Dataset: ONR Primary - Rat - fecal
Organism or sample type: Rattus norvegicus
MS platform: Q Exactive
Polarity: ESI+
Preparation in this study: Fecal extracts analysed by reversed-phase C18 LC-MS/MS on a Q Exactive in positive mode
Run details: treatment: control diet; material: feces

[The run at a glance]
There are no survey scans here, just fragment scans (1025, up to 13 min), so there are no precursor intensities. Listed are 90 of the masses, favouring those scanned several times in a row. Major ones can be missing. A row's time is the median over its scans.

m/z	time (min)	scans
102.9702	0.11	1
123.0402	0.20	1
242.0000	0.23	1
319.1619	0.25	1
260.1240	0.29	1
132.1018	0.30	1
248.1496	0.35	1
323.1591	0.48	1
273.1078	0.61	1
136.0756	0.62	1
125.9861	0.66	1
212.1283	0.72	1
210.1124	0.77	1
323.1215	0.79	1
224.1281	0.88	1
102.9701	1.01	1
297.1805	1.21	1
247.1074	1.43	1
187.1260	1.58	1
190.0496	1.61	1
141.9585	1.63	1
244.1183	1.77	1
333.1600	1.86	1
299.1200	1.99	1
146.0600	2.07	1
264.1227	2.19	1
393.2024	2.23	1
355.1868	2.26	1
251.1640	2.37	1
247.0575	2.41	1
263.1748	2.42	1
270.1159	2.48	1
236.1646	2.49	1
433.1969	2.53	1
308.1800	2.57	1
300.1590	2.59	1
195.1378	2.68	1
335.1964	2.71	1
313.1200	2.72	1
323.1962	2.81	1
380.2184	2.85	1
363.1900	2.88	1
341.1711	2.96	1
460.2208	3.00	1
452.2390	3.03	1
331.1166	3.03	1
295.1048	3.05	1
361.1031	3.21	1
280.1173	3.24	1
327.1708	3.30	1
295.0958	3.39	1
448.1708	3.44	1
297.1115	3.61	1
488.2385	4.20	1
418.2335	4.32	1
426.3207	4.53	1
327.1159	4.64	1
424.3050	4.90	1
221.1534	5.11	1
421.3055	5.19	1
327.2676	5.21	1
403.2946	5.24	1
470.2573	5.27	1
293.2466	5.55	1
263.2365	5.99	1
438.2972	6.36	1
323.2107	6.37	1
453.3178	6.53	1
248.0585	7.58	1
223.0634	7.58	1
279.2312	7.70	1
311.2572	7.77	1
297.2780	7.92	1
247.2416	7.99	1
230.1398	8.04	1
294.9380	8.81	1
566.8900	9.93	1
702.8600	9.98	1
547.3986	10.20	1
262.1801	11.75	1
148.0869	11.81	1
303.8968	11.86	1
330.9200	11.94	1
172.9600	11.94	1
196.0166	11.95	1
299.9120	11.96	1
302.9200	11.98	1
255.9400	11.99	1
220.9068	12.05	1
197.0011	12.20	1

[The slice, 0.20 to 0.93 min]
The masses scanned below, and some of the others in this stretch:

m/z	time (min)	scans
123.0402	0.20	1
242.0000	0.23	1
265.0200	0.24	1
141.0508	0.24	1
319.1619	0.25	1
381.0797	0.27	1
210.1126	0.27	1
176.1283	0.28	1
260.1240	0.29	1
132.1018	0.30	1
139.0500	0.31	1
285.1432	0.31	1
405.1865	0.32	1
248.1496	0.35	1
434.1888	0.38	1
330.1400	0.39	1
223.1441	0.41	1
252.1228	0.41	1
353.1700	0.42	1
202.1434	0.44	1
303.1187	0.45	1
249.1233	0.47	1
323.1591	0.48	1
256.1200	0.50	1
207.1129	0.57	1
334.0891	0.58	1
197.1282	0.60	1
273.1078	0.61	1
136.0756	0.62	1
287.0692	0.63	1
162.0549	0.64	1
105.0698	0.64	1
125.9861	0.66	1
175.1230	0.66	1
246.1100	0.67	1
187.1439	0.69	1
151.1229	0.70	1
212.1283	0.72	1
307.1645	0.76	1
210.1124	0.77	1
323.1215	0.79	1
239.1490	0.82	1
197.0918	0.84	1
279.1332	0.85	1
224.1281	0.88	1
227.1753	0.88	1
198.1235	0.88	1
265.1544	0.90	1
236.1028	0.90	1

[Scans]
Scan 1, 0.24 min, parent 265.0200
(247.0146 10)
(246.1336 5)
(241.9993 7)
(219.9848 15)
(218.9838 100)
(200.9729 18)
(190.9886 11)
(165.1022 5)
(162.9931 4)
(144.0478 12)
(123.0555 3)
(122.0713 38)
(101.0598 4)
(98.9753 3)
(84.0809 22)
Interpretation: Not annotated.

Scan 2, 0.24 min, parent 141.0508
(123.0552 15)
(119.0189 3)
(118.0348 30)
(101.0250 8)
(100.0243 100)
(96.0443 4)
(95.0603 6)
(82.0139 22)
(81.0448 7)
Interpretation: Probably not a sample metabolite as such: magnesium adduct ion, MgC4H9N2O2+. A better scan would help confirm this.

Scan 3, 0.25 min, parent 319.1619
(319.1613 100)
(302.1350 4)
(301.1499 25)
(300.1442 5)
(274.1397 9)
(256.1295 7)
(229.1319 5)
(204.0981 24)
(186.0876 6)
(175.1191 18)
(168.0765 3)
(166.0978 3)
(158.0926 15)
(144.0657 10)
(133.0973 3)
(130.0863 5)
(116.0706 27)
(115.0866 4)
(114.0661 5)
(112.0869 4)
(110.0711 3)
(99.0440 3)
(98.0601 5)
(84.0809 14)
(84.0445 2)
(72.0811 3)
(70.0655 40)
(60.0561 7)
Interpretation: Ion C12H23N4O6+, likely [M+H]+ of C12H22N4O6; structure open. Likely class: Carboxylic acids and derivatives.
Ranked candidates for C12H22N4O6 [M+H]+:
Imidazolone A, NC(CCCN=C1NC(=O)C(CC(O)C(O)CO)N1)C(=O)O (0.32)
NC1=NC(CC(O)C(O)CO)C(=O)N1CCCC(N)C(=O)O (0.09)
N=C1NC(=O)C(CC(O)C(O)CO)N1CCCC(N)C(=O)O (0.07)
CC1(O)NC(=NCCCC(N)C(=O)O)NC(C)(C(=O)O)C1O (0.04)
none of these (0.48)
Annotated peaks:
70.0655: C4H8N+
72.0811: C4H10N+
84.0445: C4H6NO+
84.0809: C5H10N+
98.0601: C5H8NO+
99.0440: C5H7O2+
110.0711: C5H8N3+
112.0869: C5H10N3+
114.0661: C4H8N3O+
115.0866: C5H11N2O+
116.0706: C5H10NO2+
130.0863: C6H12NO2+
133.0973: C5H13N2O2+
144.0657: C6H10NO3+
158.0926: C6H12N3O2+
166.0978: C8H12N3O+
168.0765: C7H10N3O2+
175.1191: C6H15N4O2+
186.0876: C7H12N3O3+
204.0981: C7H14N3O4+
256.1295: C11H18N3O4+ loss of CH5NO2
274.1397: C11H20N3O5+ loss of CH3NO
300.1442: C12H20N4O5+•
301.1499: C12H21N4O5+ loss of H2O
302.1350: C12H20N3O6+ loss of NH3
319.1613: C12H23N4O6+ precursor

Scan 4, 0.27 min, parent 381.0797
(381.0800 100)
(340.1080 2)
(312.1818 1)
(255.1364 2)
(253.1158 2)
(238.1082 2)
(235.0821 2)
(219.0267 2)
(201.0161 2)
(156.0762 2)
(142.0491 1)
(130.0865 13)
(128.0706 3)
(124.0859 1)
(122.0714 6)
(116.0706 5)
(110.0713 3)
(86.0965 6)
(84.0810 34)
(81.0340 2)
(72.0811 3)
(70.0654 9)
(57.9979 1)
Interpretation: Reads as inorganic or metal-containing ion. A better scan would help confirm this.

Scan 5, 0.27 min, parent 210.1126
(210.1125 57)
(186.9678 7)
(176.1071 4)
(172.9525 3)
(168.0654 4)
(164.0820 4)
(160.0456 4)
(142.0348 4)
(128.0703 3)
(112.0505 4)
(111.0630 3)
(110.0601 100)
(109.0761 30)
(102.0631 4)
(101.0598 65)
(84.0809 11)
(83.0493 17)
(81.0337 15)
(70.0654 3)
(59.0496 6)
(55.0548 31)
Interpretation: Ion C11H16NO3+, likely [M+H]+ of C11H15NO3; structure open.
Annotated peaks:
55.0548: C4H7+
59.0496: C3H7O+
81.0337: C5H5O+
83.0493: C5H7O+
84.0809: C5H10N+
101.0598: C5H9O2+
110.0601: C6H8NO+
168.0654: C8H10NO3+ loss of C3H6
210.1125: C11H16NO3+ precursor

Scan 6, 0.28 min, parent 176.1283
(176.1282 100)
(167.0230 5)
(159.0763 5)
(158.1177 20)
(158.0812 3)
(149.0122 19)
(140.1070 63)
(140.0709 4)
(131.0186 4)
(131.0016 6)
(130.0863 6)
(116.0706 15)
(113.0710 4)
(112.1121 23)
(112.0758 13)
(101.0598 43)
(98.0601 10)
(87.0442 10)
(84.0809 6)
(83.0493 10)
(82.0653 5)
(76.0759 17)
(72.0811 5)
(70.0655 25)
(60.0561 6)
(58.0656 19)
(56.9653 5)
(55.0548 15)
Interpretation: Tentatively 5-(2-hydroxypropylamino)pentanoic acid, CC(O)CNCCCCC(=O)O (C8H17NO3, [M+H]+).
Ranked candidates for C8H17NO3 [M+H]+:
5-(2-hydroxypropylamino)pentanoic acid, CC(O)CNCCCCC(=O)O (0.62)
5-(3-hydroxypropylamino)pentanoic acid, O=C(O)CCCCNCCCO (0.09)
none of these (0.29)
Annotated peaks:
55.0548: C4H7+
58.0656: C3H8N+
70.0655: C4H8N+
72.0811: C4H10N+
76.0759: C3H10NO+
82.0653: C5H8N+
83.0493: C5H7O+
84.0809: C5H10N+ loss of C3H8O3
87.0442: C4H7O2+ loss of C4H11NO
98.0601: C5H8NO+
101.0598: C5H9O2+ loss of C3H9NO
112.0758: C6H10NO+
112.1121: C7H14N+ loss of CH2O2 + H2O
116.0706: C5H10NO2+ loss of C3H8O
130.0863: C6H12NO2+ loss of C2H6O
140.1070: C8H14NO+ loss of 2 H2O
158.1177: C8H16NO2+ loss of H2O
176.1282: C8H18NO3+ precursor

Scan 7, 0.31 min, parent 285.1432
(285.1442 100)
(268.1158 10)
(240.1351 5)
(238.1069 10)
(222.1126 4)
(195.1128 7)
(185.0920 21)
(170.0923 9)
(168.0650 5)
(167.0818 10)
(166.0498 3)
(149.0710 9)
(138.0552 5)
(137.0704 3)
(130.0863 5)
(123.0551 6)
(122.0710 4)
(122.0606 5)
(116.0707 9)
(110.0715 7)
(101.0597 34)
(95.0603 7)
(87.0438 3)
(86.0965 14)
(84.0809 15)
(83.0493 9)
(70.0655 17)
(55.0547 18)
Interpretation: Ion formula probably C13H21N2O5+.
Annotated peaks:
55.0547: C4H7+
70.0655: C4H8N+
83.0493: C5H7O+
84.0809: C5H10N+
86.0965: C5H12N+
87.0438: C4H7O2+
95.0603: C5H7N2+
101.0597: C5H9O2+
116.0707: C5H10NO2+
122.0606: C7H8NO+
123.0551: C6H7N2O+
130.0863: C6H12NO2+
137.0704: C7H9N2O+
138.0552: C7H8NO2+
149.0710: C8H9N2O+
166.0498: C8H8NO3+
167.0818: C8H11N2O2+
168.0650: C8H10NO3+
185.0920: C8H13N2O3+
195.1128: C10H15N2O2+ loss of C3H6O3
222.1126: C12H16NO3+ loss of CH5NO2
238.1069: C12H16NO4+ loss of CH5NO
285.1442: C13H21N2O5+ precursor

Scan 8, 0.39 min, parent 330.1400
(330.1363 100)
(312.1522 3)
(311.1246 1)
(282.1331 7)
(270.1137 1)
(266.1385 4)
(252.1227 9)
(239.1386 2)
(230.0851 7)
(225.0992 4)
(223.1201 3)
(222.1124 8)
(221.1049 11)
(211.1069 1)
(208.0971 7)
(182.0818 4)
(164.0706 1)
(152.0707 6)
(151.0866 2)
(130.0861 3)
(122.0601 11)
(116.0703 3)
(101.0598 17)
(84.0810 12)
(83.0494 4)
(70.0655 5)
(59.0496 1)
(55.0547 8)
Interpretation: Small ions: 116.0703 C5H10NO2+, 101.0598 C5H9O2+, 84.0810 C5H10N+, 83.0494 C5H7O+, 70.0655 C4H8N+, 59.0496 C3H7O+, 55.0547 C4H7+. Commonly read as 84.0810 (lysine or pipecolate immonium), 70.0655 (proline immonium), though other structures fit.

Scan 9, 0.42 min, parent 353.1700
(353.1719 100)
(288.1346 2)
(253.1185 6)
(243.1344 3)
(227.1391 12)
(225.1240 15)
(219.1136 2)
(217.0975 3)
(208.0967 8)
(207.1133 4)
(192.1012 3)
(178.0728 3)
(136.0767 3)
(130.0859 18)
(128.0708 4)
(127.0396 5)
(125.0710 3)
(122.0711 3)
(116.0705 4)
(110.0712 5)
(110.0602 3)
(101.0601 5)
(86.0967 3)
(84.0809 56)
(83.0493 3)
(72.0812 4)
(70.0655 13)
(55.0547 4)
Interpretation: Ion formula probably C17H25N2O6+.
Annotated peaks:
55.0547: C4H7+
70.0655: C4H8N+
72.0812: C4H10N+
83.0493: C5H7O+
84.0809: C5H10N+
86.0967: C5H12N+
101.0601: C5H9O2+
110.0602: C6H8NO+
116.0705: C5H10NO2+
125.0710: C6H9N2O+
127.0396: C6H7O3+
128.0708: C6H10NO2+
130.0859: C6H12NO2+
136.0767: C8H10NO+
192.1012: C11H14NO2+
207.1133: C11H15N2O2+
208.0967: C11H14NO3+
217.0975: C12H13N2O2+
219.1136: C12H15N2O2+
225.1240: C11H17N2O3+
227.1391: C11H19N2O3+
243.1344: C11H19N2O4+
253.1185: C12H17N2O4+
353.1719: C17H25N2O6+ precursor

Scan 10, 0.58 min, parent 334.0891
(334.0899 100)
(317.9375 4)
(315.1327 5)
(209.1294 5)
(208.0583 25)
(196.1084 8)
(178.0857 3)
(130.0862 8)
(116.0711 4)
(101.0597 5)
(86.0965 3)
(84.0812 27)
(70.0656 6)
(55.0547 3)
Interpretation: Small ions: 116.0711 C5H10NO2+, 86.0965 C5H12N+, 84.0812 C5H10N+, 70.0656 C4H8N+, 55.0547 C4H7+. Commonly read as 84.0812 (lysine or pipecolate immonium), 70.0656 (proline immonium), though other structures fit. Candidate ion formulas, none certain: C12H20N3O4S2+ 0.12.

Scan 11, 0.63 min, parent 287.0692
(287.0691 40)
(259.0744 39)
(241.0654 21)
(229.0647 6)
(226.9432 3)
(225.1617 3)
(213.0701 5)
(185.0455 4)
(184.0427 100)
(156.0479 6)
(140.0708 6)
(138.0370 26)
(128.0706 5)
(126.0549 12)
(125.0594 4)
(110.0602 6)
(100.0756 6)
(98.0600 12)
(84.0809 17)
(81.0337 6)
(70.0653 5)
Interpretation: Composition C11H15N2O5S+; not identified further.
Annotated peaks:
70.0653: C4H8N+
81.0337: C5H5O+
84.0809: C5H10N+
98.0600: C5H8NO+
100.0756: C5H10NO+
110.0602: C6H8NO+
126.0549: C6H8NO2+
128.0706: C6H10NO2+
138.0370: C7H8NS+
140.0708: C7H10NO2+
156.0479: C7H10NOS+
184.0427: C8H10NO2S+
213.0701: C9H13N2O2S+ loss of C2H2O3
229.0647: C9H13N2O3S+ loss of C2H2O2
241.0654: C10H13N2O3S+ loss of CH2O2
259.0744: C10H15N2O4S+ loss of CO
287.0691: C11H15N2O5S+ precursor

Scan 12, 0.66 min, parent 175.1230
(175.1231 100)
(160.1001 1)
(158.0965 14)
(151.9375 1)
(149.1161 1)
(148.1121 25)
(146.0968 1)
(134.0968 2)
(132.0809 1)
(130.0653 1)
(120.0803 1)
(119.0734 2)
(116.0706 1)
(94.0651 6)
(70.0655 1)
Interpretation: Ion C11H15N2+, likely [M+H]+ of C11H14N2; structure open.
Annotated peaks:
70.0655: C4H8N+
94.0651: C6H8N+ loss of C5H7N
132.0809: C9H10N+ loss of C2H5N
134.0968: C9H12N+ loss of C2H3N
148.1121: C10H14N+ loss of HCN
158.0965: C11H12N+ loss of NH3
175.1231: C11H15N2+ precursor

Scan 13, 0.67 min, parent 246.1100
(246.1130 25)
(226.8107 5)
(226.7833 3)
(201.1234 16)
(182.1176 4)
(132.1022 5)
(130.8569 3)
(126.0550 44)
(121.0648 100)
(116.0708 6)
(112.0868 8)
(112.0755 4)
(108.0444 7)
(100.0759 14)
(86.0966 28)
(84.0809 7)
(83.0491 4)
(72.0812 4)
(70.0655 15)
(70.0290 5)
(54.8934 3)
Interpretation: Composition C14H16NO3+; not identified further.
Annotated peaks:
70.0290: C3H4NO+
70.0655: C4H8N+
72.0812: C4H10N+
84.0809: C5H10N+
100.0759: C5H10NO+
108.0444: C6H6NO+
116.0708: C5H10NO2+
121.0648: C8H9O+
126.0550: C6H8NO2+
246.1130: C14H16NO3+ precursor

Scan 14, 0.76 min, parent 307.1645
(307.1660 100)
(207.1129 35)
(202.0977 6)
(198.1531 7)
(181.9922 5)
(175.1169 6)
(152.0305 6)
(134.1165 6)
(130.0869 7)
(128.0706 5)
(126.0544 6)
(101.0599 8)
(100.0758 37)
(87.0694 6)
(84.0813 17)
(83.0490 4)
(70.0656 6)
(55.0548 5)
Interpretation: Ion formula probably C16H23N2O4+. This ion alone may not settle the call.
Annotated peaks:
55.0548: C4H7+
70.0656: C4H8N+
83.0490: C5H7O+
84.0813: C5H10N+
100.0758: C5H10NO+
101.0599: C5H9O2+
126.0544: C6H8NO2+
128.0706: C6H10NO2+
130.0869: C6H12NO2+
207.1129: C11H15N2O2+
307.1660: C16H23N2O4+ precursor

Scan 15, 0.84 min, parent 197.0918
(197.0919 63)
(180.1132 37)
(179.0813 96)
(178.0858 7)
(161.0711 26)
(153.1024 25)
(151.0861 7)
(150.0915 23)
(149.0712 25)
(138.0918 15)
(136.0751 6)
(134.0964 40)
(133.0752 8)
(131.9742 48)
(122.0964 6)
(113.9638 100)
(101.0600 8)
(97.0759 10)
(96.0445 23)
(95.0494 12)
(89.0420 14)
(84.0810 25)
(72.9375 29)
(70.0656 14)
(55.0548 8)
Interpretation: Ion C9H13N2O3+, likely [M+H]+ of C9H12N2O3; structure open.

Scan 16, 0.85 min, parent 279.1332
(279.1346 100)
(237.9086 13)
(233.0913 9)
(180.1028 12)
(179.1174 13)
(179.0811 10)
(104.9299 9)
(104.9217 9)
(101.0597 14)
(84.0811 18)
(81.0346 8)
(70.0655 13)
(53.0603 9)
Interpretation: Ion C14H19N2O4+, likely [M+H]+ of C14H18N2O4; structure open. Likely class: Carboxylic acids and derivatives. A better scan would help confirm this.
Ranked candidates for C14H18N2O4 [M+H]+:
NC(Cc1ccccc1)C(=O)N1CC(O)CC1C(=O)O (0.32)
none of these (0.68)
Annotated peaks:
70.0655: C4H8N+
84.0811: C5H10N+
101.0597: C5H9O2+
179.0811: C9H11N2O2+
179.1174: C10H15N2O+
180.1028: C10H14NO2+ loss of C4H5NO2
233.0913: C12H13N2O3+ loss of C2H6O
279.1346: C14H19N2O4+ precursor

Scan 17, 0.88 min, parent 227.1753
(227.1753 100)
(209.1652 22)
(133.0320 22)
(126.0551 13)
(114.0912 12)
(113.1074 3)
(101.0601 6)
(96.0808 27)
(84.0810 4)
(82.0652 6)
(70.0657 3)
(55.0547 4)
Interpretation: Composition C12H23N2O2+; not identified further.
Annotated peaks:
55.0547: C4H7+
70.0657: C4H8N+
82.0652: C5H8N+
84.0810: C5H10N+
96.0808: C6H10N+
101.0601: C5H9O2+
113.1074: C6H13N2+
114.0912: C6H12NO+
126.0551: C6H8NO2+
209.1652: C12H21N2O+ loss of H2O
227.1753: C12H23N2O2+ precursor

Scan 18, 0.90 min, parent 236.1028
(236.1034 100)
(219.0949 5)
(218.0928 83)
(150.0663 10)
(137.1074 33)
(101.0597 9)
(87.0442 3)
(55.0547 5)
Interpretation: Ion C11H14N3O3+, likely [M+H]+ of C11H13N3O3; structure open.
Ranked candidates for C11H13N3O3 [M+H]+:
4-[(2-oxo-1,3-dihydrobenzimidazol-5-yl)amino]butanoic acid, O=C(O)CCCNc1ccc2[nH]c(=O)[nH]c2c1 (0.37)
none of these (0.63)
Annotated peaks:
55.0547: C4H7+
87.0442: C4H7O2+
101.0597: C5H9O2+
137.1074: C8H13N2+ loss of C3HNO3
150.0663: C7H8N3O+ loss of C4H6O2
218.0928: C11H12N3O2+ loss of H2O
236.1034: C11H14N3O3+ precursor

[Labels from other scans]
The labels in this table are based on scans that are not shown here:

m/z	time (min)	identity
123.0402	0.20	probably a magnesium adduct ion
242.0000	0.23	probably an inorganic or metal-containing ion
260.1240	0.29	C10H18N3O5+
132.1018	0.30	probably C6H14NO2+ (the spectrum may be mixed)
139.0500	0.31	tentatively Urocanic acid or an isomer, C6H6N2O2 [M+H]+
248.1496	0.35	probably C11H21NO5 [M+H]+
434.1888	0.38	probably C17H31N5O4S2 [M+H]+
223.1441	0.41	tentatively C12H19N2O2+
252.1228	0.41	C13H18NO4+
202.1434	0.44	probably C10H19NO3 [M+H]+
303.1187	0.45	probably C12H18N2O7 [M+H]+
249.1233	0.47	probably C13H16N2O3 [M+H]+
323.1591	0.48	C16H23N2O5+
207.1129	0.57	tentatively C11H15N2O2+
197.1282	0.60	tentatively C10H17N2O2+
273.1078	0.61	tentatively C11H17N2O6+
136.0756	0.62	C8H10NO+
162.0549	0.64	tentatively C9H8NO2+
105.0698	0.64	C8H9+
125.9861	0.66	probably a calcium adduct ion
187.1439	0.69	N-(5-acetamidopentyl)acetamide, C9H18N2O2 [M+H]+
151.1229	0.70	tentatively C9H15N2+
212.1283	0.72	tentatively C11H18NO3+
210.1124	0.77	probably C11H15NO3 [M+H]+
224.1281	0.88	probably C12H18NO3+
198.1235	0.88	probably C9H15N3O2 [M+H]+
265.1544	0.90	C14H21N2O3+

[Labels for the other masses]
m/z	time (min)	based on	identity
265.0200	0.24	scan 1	unknown
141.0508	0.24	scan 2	probably a magnesium adduct ion
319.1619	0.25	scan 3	probably C12H22N4O6 [M+H]+
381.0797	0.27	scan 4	probably an inorganic or metal-containing ion
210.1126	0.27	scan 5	probably C11H15NO3 [M+H]+
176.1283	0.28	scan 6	tentatively 5-(2-hydroxypropylamino)pentanoic acid, C8H17NO3 [M+H]+
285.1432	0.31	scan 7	tentatively C13H21N2O5+
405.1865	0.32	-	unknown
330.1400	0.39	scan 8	unknown
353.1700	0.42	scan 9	tentatively C17H25N2O6+
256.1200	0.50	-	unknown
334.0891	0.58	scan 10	unknown
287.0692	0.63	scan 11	C11H15N2O5S+
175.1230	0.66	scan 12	probably C11H14N2 [M+H]+
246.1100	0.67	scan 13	C14H16NO3+
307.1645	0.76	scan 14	tentatively C16H23N2O4+
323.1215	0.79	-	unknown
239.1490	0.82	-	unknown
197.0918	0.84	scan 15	probably C9H12N2O3 [M+H]+
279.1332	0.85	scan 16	probably C14H18N2O4 [M+H]+
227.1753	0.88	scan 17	C12H23N2O2+
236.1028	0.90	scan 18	probably C11H13N3O3 [M+H]+